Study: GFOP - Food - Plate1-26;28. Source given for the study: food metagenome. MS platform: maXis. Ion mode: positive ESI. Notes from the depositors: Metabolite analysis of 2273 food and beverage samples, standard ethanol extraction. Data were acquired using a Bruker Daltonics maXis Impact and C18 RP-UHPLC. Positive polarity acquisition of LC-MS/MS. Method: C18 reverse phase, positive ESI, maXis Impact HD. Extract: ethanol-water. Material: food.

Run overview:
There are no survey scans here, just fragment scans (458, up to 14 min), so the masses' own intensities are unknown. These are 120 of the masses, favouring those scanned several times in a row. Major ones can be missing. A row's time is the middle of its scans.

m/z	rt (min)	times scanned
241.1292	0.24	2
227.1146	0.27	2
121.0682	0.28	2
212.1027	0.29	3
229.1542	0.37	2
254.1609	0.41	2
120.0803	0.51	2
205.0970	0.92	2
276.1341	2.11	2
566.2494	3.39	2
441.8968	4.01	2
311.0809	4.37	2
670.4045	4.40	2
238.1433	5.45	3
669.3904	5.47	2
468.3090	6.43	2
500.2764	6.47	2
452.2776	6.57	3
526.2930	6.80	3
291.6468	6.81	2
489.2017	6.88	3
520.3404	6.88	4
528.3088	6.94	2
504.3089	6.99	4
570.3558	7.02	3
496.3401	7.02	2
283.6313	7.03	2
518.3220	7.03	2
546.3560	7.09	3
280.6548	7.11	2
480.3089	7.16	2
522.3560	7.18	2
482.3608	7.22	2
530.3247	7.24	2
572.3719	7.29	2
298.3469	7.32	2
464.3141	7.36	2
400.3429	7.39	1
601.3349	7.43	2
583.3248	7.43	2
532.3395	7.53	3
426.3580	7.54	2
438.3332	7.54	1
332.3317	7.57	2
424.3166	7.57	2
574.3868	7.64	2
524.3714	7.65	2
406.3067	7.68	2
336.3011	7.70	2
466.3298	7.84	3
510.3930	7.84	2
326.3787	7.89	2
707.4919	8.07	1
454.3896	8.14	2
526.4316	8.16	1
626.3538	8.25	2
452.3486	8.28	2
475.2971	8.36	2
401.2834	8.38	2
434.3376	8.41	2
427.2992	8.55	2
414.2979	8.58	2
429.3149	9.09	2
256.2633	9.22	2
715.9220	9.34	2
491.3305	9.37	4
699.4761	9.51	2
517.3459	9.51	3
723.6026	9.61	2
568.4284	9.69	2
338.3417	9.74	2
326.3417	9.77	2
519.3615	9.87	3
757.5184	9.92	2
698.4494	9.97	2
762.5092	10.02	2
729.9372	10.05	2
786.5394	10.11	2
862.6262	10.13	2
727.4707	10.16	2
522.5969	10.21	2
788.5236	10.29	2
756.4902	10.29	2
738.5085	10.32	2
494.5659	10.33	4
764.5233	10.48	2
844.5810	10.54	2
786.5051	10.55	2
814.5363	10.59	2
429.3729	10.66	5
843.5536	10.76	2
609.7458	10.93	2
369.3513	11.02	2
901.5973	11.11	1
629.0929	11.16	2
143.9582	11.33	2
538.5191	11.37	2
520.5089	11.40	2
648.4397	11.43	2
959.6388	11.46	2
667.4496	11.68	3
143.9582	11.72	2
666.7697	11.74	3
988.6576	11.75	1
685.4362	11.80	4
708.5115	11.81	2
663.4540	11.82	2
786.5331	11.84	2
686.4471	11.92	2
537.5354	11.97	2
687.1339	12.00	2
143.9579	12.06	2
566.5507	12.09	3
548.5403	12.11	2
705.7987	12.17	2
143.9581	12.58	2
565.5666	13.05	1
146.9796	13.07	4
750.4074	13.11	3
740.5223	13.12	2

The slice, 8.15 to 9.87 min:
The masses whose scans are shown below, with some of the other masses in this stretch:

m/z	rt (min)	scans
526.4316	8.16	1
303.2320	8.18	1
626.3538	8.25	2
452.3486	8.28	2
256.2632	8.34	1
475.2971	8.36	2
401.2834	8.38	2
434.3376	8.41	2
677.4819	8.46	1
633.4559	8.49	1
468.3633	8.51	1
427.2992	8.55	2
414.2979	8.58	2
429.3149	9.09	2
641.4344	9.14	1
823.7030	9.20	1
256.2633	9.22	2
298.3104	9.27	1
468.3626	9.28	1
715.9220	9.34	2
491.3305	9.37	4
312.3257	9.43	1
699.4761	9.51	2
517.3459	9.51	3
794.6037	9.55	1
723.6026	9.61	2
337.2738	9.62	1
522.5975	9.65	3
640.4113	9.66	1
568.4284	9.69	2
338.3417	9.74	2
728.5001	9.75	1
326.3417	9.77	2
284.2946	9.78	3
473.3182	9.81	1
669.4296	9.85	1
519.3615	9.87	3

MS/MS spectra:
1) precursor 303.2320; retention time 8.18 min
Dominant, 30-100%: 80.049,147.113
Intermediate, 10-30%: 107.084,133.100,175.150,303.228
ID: Best ion formula, uncertain: C20H31O2+. Some main peaks are unassigned, so the spectrum may be mixed.

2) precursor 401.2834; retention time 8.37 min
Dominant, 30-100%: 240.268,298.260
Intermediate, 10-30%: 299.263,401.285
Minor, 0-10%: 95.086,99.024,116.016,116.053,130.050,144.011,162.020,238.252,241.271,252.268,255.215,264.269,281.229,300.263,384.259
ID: C21H41N2O3S+; most likely C21H40N2O3S as [M+H]+. No structure assigned.
Ranked candidates for C21H40N2O3S [M+H]+: CCCCCCCCCCCCCCCC1NC(C(=O)NCC(=O)O)CS1 (in silico), p=0.18 | not listed, p=0.82
Assigned peaks: 401.285: precursor | 281.229: C18H33S+ | 264.269: C18H34N+ | 252.268: C17H34N+ | 240.268: C16H34N+ | 238.252: C16H32N+ | 130.050: C5H8NO3+ | 116.053: C5H10NS+ | 116.016: C4H6NOS+

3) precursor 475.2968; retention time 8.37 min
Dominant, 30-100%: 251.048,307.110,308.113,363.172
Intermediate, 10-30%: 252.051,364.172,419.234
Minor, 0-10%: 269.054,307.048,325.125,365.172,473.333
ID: C28H44O4P+; most likely C28H43O4P as [M+H]+. No structure assigned.

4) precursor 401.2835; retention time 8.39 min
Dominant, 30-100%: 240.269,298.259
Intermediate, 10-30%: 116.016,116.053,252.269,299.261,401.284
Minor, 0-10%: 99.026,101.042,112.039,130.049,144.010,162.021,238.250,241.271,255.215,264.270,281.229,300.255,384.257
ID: C21H41N2O3S+; most likely C21H40N2O3S as [M+H]+. No structure assigned.

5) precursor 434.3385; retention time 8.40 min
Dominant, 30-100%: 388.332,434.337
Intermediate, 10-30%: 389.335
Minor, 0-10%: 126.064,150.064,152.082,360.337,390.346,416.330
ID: C25H44N3O3+; most likely C25H43N3O3 as [M+H]+. No structure assigned.
Assigned peaks: 434.337: precursor | 388.332: C24H42N3O+ | 152.082: C7H10N3O+

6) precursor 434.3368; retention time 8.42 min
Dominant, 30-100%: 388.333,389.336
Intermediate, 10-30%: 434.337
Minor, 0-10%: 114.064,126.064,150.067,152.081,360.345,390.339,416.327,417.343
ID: C25H44N3O3+; most likely C25H43N3O3 as [M+H]+. No structure assigned.

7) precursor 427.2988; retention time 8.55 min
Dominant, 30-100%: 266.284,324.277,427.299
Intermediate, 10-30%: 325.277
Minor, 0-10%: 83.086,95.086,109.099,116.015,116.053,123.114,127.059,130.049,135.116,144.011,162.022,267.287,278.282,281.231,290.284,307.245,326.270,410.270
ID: C23H43N2O3S+; most likely C23H42N2O3S as [M+H]+. No structure assigned. Likely class: Carboxylic acids and derivatives.
Ranked candidates for C23H42N2O3S [M+H]+: CCCCCCCCC=CCCCCCCCC1NC(C(=O)NCC(=O)O)CS1 (in silico), p=0.11 | CCCCCC=CCC=CCCCCCCCCNC(CS)C(=O)NCC(=O)O (in silico), p=0.05 | not listed, p=0.84
Assigned peaks: 427.299: precursor | 410.270: C23H40NO3S+ | 325.277: C23H35N+• | 307.245: C20H35S+ | 290.284: C20H36N+ | 278.282: C19H36N+ | 266.284: C18H36N+ | 162.022: C5H8NO3S+ | 144.011: C5H6NO2S+ | 130.049: C5H8NO3+ | 116.053: C5H10NS+ | 116.015: C4H6NOS+ | 95.086: C7H11+

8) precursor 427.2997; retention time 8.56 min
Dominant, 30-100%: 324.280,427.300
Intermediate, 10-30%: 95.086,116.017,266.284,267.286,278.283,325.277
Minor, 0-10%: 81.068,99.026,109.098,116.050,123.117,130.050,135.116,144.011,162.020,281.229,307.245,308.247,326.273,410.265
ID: Best ion formula, uncertain: C23H43N2O3S+. A better scan would help confirm this.

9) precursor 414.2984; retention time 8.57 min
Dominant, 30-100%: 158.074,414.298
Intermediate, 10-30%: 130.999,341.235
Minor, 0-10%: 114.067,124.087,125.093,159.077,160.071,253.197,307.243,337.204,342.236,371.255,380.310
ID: Losses from the precursor: H2S to 380.310. Low-mass fragments fit 124.087 C6H10N3+.

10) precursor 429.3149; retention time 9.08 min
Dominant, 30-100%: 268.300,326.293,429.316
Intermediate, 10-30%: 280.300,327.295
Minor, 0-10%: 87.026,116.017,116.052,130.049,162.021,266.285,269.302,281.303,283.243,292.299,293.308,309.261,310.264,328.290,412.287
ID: C23H45N2O3S+; most likely C23H44N2O3S as [M+H]+. No structure assigned. Likely class: Carboxylic acids and derivatives.
Ranked candidates for C23H44N2O3S [M+H]+: CCCCCCCCCCCCCCCCCC1NC(C(=O)NCC(=O)O)CS1 (in silico), p=0.10 | CCCCCCCCC=CCCCCCCCCNC(CS)C(=O)NCC(=O)O (in silico), p=0.07 | not listed, p=0.83
Assigned peaks: 429.316: precursor | 412.287: C23H42NO3S+ | 309.261: C20H37S+ | 292.299: C20H38N+ | 280.300: C19H38N+ | 268.300: C18H38N+ | 130.049: C5H8NO3+ | 116.052: C5H10NS+ | 116.017: C4H6NOS+

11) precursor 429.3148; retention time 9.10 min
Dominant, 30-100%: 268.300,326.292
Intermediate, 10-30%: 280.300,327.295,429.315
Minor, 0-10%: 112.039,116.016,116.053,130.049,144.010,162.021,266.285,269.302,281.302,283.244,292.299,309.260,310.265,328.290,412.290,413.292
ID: C23H45N2O3S+; most likely C23H44N2O3S as [M+H]+. No structure assigned. Likely class: Carboxylic acids and derivatives.
Ranked candidates for C23H44N2O3S [M+H]+: CCCCCCCCCCCCCCCCCC1NC(C(=O)NCC(=O)O)CS1 (in silico), p=0.10 | CCCCCCCCC=CCCCCCCCCNC(CS)C(=O)NCC(=O)O (in silico), p=0.07 | not listed, p=0.83
Assigned peaks: 429.315: precursor | 309.260: C20H37S+ | 292.299: C20H38N+ | 283.244: C18H35S+ | 268.300: C18H38N+ | 162.021: C5H8NO3S+ | 130.049: C5H8NO3+ | 116.053: C5H10NS+ | 116.016: C4H6NOS+

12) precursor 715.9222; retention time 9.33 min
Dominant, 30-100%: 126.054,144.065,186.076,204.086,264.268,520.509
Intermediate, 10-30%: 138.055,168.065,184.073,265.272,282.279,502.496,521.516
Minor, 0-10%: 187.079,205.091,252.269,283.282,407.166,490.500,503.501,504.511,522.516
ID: Low-mass fragments fit 168.065 C8H10NO3+, 144.065 C6H10NO3+, 138.055 C7H8NO2+, 126.054 C6H8NO2+.

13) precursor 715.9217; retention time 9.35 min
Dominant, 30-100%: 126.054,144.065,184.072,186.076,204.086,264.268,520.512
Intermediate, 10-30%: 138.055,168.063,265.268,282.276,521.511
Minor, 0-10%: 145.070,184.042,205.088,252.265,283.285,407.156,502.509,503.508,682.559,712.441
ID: Low-mass fragments fit 144.065 C6H10NO3+, 138.055 C7H8NO2+.

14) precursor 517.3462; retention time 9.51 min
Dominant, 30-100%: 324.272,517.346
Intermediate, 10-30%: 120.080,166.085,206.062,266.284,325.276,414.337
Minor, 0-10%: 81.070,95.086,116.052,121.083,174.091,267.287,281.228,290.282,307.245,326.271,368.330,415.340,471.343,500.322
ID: Composition C30H49N2O3S+; not identified further. A better scan would help confirm this.

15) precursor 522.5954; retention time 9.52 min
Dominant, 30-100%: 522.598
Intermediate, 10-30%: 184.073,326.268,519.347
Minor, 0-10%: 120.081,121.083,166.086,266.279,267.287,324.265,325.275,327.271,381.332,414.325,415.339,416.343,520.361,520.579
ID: Low-mass fragments fit 166.086 C9H12NO2+, 120.081 C8H10N+. Commonly read as 120.081 (phenylalanine immonium), though other structures fit.

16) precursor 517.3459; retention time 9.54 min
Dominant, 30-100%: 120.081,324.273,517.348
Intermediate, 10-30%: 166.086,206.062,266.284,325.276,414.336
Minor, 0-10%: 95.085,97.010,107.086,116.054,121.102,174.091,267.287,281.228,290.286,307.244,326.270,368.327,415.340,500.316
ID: C30H49N2O3S+; most likely C30H48N2O3S as [M+H]+. No structure assigned.

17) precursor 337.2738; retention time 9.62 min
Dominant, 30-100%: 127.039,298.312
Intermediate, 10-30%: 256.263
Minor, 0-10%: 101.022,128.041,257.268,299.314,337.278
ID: Best ion formula, uncertain: C21H37O3+. May be an in-source fragment.
Assigned peaks: 127.039: C6H7O3+ | 101.022: C4H5O3+

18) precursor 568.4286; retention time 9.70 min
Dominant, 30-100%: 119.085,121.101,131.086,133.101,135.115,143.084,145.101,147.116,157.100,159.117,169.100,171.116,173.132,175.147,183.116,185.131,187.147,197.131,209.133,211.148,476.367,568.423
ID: Low-mass fragments fit 173.132 C13H17+, 171.116 C13H15+, 169.100 C13H13+, 157.100 C12H13+, 145.101 C11H13+, 133.101 C10H13+, 131.086 C10H11+, 121.101 C9H13+, 119.085 C9H11+.

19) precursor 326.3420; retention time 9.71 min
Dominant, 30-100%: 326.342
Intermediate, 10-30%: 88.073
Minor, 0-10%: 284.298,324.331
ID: Best ion formula, uncertain: C21H44NO+. A better scan would help confirm this.

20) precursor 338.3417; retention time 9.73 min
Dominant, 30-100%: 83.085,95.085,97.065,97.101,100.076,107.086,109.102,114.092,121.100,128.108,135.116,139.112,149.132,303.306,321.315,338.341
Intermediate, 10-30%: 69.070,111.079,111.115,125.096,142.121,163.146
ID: C22H44NO+; most likely C22H43NO as [M+H]+. No structure assigned. Likely class: Fatty Acyls.
Assigned peaks: 338.341: precursor | 321.315: C22H41O+ | 149.132: C11H17+ | 142.121: C8H16NO+ | 139.112: C9H15O+ | 135.116: C10H15+ | 128.108: C7H14NO+ | 125.096: C8H13O+ | 121.100: C9H13+ | 114.092: C6H12NO+ | 111.079: C7H11O+ | 107.086: C8H11+ | 100.076: C5H10NO+ | 97.101: C7H13+ | 97.065: C6H9O+ | 95.085: C7H11+ | 83.085: C6H11+ | 69.070: C5H9+

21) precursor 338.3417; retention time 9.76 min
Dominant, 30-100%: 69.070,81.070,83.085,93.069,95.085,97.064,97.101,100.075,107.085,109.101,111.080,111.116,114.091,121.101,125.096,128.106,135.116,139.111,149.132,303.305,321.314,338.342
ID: C22H44NO+; most likely C22H43NO as [M+H]+. No structure assigned. Likely class: Fatty Acyls.
Assigned peaks: 338.342: precursor | 321.314: C22H41O+ | 303.305: C22H39+ | 149.132: C11H17+ | 139.111: C9H15O+ | 135.116: C10H15+ | 128.106: C7H14NO+ | 125.096: C8H13O+ | 121.101: C9H13+ | 114.091: C6H12NO+ | 111.116: C8H15+ | 111.080: C7H11O+ | 109.101: C8H13+ | 107.085: C8H11+ | 100.075: C5H10NO+ | 97.101: C7H13+ | 97.064: C6H9O+ | 95.085: C7H11+ | 93.069: C7H9+ | 83.085: C6H11+ | 81.070: C6H9+ | 69.070: C5H9+

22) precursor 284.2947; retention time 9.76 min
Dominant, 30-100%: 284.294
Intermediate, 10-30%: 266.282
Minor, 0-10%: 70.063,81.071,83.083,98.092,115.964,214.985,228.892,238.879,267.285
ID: Composition C18H38NO+; not identified further.

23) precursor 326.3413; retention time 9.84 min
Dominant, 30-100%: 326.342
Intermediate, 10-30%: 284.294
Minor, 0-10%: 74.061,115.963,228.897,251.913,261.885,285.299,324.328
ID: Composition C21H44NO+; not identified further. A better scan would help confirm this.

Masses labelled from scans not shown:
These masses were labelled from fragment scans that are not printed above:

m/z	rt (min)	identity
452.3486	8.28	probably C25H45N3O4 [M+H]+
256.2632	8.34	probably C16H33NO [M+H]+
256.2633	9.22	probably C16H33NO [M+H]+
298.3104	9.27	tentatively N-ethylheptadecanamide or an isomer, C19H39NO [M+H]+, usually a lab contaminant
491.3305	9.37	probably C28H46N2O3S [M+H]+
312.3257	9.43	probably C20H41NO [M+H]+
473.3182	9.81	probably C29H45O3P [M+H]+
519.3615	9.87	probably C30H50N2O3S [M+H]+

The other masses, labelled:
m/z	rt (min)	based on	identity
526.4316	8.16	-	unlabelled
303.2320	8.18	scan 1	tentatively C20H31O2+ (the spectrum may be mixed)
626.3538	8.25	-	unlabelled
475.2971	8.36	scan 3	probably C28H43O4P [M+H]+
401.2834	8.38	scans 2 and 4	probably C21H40N2O3S [M+H]+
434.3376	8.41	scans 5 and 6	probably C25H43N3O3 [M+H]+
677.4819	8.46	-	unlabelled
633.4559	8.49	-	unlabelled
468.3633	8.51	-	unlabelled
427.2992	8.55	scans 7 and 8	probably C23H42N2O3S [M+H]+
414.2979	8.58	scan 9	unlabelled
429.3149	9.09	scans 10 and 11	probably C23H44N2O3S [M+H]+
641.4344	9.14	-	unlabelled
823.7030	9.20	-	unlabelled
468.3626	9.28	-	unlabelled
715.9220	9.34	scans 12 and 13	unlabelled
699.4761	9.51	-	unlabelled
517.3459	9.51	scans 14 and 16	probably C30H48N2O3S [M+H]+
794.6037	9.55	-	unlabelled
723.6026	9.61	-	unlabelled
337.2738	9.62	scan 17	tentatively C21H37O3+
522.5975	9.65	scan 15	unlabelled
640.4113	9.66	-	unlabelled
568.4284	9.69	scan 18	unlabelled
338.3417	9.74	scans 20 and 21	probably C22H43NO [M+H]+
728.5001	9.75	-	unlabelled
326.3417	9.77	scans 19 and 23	tentatively C21H44NO+
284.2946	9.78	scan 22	probably C18H38NO+
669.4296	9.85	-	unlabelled